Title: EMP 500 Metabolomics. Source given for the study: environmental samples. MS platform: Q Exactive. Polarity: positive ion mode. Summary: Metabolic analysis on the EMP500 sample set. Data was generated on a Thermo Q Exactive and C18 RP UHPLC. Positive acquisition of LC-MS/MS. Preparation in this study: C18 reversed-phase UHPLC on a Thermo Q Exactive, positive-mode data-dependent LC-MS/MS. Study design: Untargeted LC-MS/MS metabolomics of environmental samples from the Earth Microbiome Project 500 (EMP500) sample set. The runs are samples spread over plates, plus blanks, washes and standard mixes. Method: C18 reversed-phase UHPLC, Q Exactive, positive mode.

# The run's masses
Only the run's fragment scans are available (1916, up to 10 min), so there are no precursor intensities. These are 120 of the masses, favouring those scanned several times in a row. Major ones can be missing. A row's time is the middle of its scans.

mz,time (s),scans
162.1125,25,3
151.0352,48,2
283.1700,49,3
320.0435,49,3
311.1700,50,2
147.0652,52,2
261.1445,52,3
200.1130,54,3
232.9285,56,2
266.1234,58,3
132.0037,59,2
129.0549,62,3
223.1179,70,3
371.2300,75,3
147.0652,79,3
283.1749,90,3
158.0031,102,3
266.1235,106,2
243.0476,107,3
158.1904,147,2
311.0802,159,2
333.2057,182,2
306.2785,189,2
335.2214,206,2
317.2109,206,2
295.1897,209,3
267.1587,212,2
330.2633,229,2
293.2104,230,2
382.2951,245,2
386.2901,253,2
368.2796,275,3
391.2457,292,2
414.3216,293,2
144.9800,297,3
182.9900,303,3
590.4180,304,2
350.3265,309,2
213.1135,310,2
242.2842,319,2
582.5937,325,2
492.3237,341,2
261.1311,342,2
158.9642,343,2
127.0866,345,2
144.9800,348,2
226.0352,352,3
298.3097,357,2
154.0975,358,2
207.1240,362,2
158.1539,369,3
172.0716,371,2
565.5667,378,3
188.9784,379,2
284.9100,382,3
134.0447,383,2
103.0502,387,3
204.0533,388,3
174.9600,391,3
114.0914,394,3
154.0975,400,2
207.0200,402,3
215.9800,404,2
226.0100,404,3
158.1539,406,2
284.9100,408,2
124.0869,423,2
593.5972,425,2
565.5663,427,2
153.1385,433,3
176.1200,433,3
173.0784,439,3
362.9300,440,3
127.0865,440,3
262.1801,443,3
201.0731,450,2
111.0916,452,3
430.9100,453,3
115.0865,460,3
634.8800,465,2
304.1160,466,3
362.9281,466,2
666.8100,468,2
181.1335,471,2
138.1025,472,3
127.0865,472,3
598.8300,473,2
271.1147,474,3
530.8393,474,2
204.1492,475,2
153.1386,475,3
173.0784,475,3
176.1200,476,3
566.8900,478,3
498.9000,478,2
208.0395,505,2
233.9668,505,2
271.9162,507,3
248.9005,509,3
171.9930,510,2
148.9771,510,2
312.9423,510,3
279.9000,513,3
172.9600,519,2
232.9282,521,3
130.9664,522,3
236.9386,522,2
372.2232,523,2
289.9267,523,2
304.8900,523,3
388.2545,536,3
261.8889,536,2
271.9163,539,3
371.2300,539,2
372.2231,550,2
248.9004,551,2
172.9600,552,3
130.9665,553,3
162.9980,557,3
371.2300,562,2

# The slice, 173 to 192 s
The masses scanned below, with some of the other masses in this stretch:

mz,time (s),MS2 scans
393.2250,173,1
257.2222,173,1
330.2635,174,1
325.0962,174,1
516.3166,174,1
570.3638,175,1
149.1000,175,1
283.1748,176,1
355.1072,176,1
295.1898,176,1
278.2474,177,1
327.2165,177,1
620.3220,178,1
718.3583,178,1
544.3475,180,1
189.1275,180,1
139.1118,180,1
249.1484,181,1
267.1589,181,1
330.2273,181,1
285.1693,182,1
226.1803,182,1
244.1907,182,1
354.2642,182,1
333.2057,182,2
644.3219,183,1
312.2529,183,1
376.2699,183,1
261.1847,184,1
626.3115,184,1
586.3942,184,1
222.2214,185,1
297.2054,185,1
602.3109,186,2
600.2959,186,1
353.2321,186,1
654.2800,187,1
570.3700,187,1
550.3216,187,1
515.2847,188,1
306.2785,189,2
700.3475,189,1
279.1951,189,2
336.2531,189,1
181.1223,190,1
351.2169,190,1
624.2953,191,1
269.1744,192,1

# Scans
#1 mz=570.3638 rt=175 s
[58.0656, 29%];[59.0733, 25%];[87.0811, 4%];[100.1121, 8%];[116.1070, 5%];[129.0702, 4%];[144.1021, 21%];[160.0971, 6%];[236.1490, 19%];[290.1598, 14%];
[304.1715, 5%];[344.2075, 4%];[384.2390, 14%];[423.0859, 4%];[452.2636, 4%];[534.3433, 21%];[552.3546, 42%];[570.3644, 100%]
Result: Fragment formulas: 552.3546 C30H50NO8+, 58.0656 C3H8N+. Ion C30H52NO9+, likely [M+H]+ of C30H51NO9; structure open. Estimated probability 0.74.

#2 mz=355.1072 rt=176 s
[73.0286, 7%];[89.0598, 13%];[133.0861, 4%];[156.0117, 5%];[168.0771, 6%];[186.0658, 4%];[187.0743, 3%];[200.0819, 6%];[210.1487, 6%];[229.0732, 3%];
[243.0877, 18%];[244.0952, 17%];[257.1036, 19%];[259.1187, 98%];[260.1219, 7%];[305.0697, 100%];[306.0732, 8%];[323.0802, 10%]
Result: Peaks explained: 323.0802 C13H15N4O4S+, 305.0697 C13H13N4O3S+, 259.1187 C13H15N4O2+, 257.1036 C13H13N4O2+, 243.0877 C12H11N4O2+, 89.0598 C4H9O2+. Ion C14H19N4O5S+, likely [M+H]+ of C14H18N4O5S; structure open. Estimated probability 0.96.

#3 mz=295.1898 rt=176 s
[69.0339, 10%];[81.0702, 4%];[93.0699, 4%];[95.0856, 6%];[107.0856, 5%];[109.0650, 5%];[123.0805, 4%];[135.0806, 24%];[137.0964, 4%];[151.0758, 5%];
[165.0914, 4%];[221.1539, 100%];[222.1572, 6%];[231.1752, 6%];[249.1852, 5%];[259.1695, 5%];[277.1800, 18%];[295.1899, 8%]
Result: Ion C17H27O4+, likely [M+H]+ of C17H26O4; structure open. Estimated probability 0.82.

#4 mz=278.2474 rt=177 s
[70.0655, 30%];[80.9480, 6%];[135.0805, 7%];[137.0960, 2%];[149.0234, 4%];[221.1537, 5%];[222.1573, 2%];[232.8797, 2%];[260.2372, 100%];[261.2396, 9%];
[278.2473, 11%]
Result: Ion C18H32NO+, likely [M+H]+ of C18H31NO; structure open. Estimated probability 0.94.
Possible structures for C18H31NO [M+H]+ (probability): Lepadin B, CCCCC=CC=CC1CCCC2NC(C)C(O)CC12 0.21; CC(C=C1CN2CCCC2C(C)(O)C1)C1CCCCC1 0.07; CCC=CC1C=CC2CCCC2C1CCC(O)C(C)N 0.07; something else 0.65

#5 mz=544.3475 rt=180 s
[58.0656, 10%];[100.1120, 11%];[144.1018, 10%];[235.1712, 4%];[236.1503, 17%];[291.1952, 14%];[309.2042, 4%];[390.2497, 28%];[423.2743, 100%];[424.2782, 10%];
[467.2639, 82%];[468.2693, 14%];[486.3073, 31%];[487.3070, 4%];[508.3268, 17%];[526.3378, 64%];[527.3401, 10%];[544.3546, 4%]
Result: Assigned product ions: 526.3378 C28H48NO8+, 467.2639 C25H39O8+, 423.2743 C24H39O6+. Ion C28H50NO9+, likely [M+H]+ of C28H49NO9; structure open. Estimated probability 0.87.

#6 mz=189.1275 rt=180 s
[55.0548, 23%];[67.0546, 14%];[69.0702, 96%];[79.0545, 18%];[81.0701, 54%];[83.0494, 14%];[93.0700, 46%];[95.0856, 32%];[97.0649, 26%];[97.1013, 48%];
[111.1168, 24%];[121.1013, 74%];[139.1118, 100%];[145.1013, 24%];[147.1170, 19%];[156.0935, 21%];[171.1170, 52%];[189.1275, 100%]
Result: Assigned ions: 139.1118 C9H15O+, 121.1013 C9H13+, 69.0702 C5H9+. The ion is C13H17O+. Estimated probability 0.99.

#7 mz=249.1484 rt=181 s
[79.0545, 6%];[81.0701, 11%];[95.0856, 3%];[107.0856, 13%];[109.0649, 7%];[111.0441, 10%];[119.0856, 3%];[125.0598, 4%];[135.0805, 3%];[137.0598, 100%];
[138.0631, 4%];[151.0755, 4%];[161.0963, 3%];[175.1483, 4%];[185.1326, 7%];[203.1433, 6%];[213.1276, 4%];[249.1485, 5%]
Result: Peaks explained: 185.1326 C14H17+, 137.0598 C8H9O2+, 111.0441 C6H7O2+, 109.0649 C7H9O+, 107.0856 C8H11+, 81.0701 C6H9+. The ion is C15H21O3+. Estimated probability 1.00.

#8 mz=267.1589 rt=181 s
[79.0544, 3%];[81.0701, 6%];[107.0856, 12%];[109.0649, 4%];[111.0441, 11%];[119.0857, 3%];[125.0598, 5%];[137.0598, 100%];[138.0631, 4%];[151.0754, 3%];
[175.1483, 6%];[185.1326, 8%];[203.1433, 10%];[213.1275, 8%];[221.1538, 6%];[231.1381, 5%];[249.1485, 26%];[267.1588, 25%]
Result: Assigned ions: 249.1485 C15H21O3+, 203.1433 C14H19O+, 185.1326 C14H17+, 137.0598 C8H9O2+, 111.0441 C6H7O2+, 107.0856 C8H11+. The ion is C15H23O4+. Estimated probability 1.00.

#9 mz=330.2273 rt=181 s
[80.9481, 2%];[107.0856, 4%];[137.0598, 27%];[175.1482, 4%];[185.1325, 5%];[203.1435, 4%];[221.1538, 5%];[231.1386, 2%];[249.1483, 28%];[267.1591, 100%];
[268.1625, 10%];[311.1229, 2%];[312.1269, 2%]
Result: Fragment formulas: 267.1591 C15H23O4+, 249.1483 C15H21O3+, 137.0598 C8H9O2+. Ion C17H32NO5+, likely [M+NH4]+ of C17H28O5; structure open. Estimated probability 0.96.
Possible structures for C17H28O5 [M+NH4]+ (probability): methyl 9-(2-methoxy-3,4-dimethyl-5-oxofuran-2-yl)nonanoate, COC(=O)CCCCCCCCC1(OC)OC(=O)C(C)=C1C 0.26; dimethyl 2-(2-oxocyclododecyl)propanedioate, COC(=O)C(C(=O)OC)C1CCCCCCCCCCC1=O 0.08; something else 0.66

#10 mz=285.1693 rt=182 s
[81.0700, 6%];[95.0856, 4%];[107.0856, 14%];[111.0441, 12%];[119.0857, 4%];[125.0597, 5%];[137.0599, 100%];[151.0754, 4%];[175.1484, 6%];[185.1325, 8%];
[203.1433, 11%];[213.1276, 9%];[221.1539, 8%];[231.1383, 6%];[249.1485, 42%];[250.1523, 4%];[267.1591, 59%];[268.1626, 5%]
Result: Assigned ions: 267.1591 C15H23O4+, 249.1485 C15H21O3+, 203.1433 C14H19O+, 137.0599 C8H9O2+, 111.0441 C6H7O2+, 107.0856 C8H11+. The ion is C15H25O5+. Estimated probability 1.00.

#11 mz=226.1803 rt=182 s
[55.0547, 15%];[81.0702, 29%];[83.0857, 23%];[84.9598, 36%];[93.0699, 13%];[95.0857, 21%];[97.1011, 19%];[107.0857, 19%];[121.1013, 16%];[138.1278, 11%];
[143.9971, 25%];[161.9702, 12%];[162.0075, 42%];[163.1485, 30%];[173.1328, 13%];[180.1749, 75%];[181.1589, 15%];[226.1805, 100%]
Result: Assigned ions: 180.1749 C12H22N+, 163.1485 C12H19+. The ion is C13H24NO2+. Estimated probability 1.00.

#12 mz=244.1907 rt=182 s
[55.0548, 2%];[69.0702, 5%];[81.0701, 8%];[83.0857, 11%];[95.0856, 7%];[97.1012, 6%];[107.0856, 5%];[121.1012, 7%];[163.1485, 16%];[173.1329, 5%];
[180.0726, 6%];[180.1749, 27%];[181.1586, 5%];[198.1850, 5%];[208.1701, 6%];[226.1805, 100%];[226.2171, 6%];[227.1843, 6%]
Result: Assigned ions: 226.1805 C13H24NO2+, 180.1749 C12H22N+, 163.1485 C12H19+, 95.0856 C7H11+, 83.0857 C6H11+, 81.0701 C6H9+. Ion C13H26NO3+, likely [M+H]+ of C13H25NO3; structure open. Estimated probability 0.97. Likely class: Fatty Acyls.
Possible structures for C13H25NO3 [M+H]+ (probability): 13-amino-13-oxotridecanoic acid, NC(=O)CCCCCCCCCCCC(=O)O (in silico) 0.21; something else 0.79

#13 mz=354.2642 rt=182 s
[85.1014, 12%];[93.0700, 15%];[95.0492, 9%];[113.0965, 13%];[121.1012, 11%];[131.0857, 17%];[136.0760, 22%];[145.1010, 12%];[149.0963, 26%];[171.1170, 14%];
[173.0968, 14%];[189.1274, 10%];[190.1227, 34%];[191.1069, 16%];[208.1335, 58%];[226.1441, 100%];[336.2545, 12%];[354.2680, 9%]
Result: Assigned ions: 226.1441 C12H20NO3+, 208.1335 C12H18NO2+. The ion is C20H36NO4+. Estimated probability 1.00.

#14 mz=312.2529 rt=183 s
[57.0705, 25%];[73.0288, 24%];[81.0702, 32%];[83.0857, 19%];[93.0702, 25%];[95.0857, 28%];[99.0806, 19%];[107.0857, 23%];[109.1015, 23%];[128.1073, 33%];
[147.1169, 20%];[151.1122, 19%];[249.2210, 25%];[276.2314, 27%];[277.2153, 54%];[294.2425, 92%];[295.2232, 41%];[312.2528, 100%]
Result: Fragments: 294.2425 C18H32NO2+, 277.2153 C18H29O2+. The ion is C18H34NO3+. Estimated probability 1.00.

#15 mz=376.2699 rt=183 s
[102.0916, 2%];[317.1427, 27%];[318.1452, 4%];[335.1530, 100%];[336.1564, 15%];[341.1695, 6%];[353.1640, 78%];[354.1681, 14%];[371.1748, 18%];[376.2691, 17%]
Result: The ion is C19H38NO6+. A better scan would help confirm this. Much of the strong signal is not assigned to this ion.

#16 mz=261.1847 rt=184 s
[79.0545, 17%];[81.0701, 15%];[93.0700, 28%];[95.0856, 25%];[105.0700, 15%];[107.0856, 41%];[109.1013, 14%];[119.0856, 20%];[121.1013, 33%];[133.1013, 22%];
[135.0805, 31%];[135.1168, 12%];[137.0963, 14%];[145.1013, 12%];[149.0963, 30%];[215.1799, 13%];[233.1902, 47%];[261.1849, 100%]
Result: Assigned ions: 233.1902 C16H25O+, 135.0805 C9H11O+, 121.1013 C9H13+, 107.0856 C8H11+. The ion is C17H25O2+. Possibly formed in the source. Estimated probability 1.00.

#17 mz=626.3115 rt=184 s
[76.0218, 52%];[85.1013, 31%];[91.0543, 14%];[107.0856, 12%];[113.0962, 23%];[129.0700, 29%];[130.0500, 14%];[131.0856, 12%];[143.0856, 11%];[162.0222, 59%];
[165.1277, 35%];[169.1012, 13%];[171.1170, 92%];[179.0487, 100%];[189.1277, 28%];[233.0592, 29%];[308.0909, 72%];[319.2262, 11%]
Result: Fragment formulas: 171.1170 C13H15+, 162.0222 C5H8NO3S+. The ion is C30H48N3O9S+. Estimated probability 0.96. Likely class: Carboxylic acids and derivatives.

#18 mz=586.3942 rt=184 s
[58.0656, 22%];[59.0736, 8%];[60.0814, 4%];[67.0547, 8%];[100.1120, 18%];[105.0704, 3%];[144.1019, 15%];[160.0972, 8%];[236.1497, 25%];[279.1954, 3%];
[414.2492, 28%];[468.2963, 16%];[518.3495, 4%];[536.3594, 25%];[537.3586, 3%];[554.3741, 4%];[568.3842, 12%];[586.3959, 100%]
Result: Peaks explained: 536.3594 C30H50NO7+, 468.2963 C25H42NO7+, 414.2492 C21H36NO7+, 236.1497 C10H22NO5+, 100.1120 C6H14N+, 58.0656 C3H8N+. Tentative composition C31H56NO9+. Estimated probability 0.70.

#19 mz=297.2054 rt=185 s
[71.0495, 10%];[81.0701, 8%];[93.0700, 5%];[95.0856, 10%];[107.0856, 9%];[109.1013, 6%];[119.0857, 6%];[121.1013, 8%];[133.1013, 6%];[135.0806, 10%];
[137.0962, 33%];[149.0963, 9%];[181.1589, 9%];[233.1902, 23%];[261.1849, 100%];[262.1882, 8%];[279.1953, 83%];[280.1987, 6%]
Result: Fragment formulas: 279.1953 C17H27O3+, 261.1849 C17H25O2+, 137.0962 C9H13O+, 135.0806 C9H11O+. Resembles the [M+H-H2O]+ spectrum of FA 18:2;O3 (m/z 311.2217); the precursor differs by -CH2. That gives C17H29O4+. Treat the relationship as a lead only.

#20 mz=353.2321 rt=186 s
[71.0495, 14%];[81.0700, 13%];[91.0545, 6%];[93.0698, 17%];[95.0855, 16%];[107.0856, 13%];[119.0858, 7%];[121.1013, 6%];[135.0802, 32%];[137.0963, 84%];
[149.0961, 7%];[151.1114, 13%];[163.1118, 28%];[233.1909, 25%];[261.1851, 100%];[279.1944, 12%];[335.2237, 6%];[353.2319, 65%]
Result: Fragment formulas: 261.1851 C17H25O2+, 137.0963 C9H13O+, 135.0802 C9H11O+. The ion is C20H33O5+. Estimated probability 1.00.

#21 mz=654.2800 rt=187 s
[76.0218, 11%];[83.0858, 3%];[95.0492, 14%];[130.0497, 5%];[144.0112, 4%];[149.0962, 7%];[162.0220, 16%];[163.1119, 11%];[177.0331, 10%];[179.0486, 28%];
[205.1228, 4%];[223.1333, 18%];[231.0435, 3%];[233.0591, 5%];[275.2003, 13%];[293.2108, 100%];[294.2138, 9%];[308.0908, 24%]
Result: Low-mass fragments fit 163.1119 C11H15O+, 149.0962 C10H13O+, 130.0497 C5H8NO3+, 95.0492 C6H7O+.

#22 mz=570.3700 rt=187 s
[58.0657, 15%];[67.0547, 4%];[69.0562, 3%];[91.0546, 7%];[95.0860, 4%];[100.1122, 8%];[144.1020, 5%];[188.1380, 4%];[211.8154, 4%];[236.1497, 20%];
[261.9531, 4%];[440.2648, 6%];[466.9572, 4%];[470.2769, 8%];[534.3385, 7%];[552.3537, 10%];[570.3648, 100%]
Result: Low-mass fragments fit 144.1020 C7H14NO2+, 100.1122 C6H14N+, 95.0860 C7H11+, 91.0546 C7H7+, 58.0657 C3H8N+.

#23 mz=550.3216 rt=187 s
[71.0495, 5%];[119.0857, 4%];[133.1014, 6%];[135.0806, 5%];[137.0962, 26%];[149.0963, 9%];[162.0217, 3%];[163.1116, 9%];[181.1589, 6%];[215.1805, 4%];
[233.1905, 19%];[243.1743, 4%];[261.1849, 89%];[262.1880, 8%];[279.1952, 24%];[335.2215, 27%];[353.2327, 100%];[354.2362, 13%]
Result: Assigned ions: 353.2327 C20H33O5+, 261.1849 C17H25O2+. Ion C26H48NO11+, likely [M+NH4]+ of C26H44O11; structure open. Estimated probability 0.96.

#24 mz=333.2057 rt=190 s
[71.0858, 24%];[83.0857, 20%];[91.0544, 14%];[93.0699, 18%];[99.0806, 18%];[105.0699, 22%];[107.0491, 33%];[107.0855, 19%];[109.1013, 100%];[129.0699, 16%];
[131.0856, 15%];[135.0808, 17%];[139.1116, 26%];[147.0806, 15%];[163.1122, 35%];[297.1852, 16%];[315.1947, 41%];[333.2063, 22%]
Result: Assigned ions: 315.1947 C20H27O3+, 163.1122 C11H15O+, 109.1013 C8H13+, 107.0491 C7H7O+. The ion is C20H29O4+. Estimated probability 1.00.

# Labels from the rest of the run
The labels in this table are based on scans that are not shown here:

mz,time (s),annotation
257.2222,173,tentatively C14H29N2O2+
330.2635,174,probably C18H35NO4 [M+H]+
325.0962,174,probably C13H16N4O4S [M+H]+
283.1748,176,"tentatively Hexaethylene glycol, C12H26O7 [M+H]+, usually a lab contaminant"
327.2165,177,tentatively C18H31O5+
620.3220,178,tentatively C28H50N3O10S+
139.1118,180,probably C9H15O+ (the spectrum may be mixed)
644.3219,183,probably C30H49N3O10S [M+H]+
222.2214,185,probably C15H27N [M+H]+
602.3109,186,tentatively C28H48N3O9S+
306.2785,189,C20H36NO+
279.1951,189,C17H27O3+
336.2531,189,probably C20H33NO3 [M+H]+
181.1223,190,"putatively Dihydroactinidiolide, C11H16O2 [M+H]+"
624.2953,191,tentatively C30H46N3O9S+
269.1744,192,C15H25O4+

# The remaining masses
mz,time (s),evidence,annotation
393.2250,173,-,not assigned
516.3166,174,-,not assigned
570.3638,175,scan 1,probably C30H51NO9 [M+H]+
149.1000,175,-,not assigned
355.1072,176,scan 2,probably C14H18N4O5S [M+H]+
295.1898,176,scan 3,probably C17H26O4 [M+H]+
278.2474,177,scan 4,probably C18H31NO [M+H]+
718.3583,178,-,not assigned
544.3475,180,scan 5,probably C28H49NO9 [M+H]+
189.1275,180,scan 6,C13H17O+
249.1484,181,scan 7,C15H21O3+
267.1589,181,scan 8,C15H23O4+
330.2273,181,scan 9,probably C17H28O5 [M+NH4]+
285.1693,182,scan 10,C15H25O5+
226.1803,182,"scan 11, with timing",probably [M+H-H2O]+ of the molecule that gives 244.1907 (C13H25NO3)
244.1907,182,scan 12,probably C13H25NO3 [M+H]+
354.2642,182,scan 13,C20H36NO4+
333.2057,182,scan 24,C20H29O4+
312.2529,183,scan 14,C18H34NO3+
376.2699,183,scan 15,probably C19H38NO6+ (the spectrum may be mixed)
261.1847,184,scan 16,C17H25O2+
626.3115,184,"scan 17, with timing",probably [M+H-H2O]+ of the molecule that gives 644.3219 (C30H49N3O10S)
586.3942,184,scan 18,tentatively C31H56NO9+
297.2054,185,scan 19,C17H29O4+
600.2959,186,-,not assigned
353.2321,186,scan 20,C20H33O5+
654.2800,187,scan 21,not assigned
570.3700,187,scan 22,not assigned
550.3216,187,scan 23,probably C26H44O11 [M+NH4]+
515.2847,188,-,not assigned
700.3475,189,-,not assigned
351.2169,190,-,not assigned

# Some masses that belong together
- At 182 s, 2 masses probably come from one molecule, C13H25NO3: 244.1907 [M+H]+ and 226.1803 [M+H-H2O]+.
- At 183 s, 2 masses probably come from one molecule, C30H49N3O10S: 644.3219 [M+H]+ and 626.3115 [M+H-H2O]+.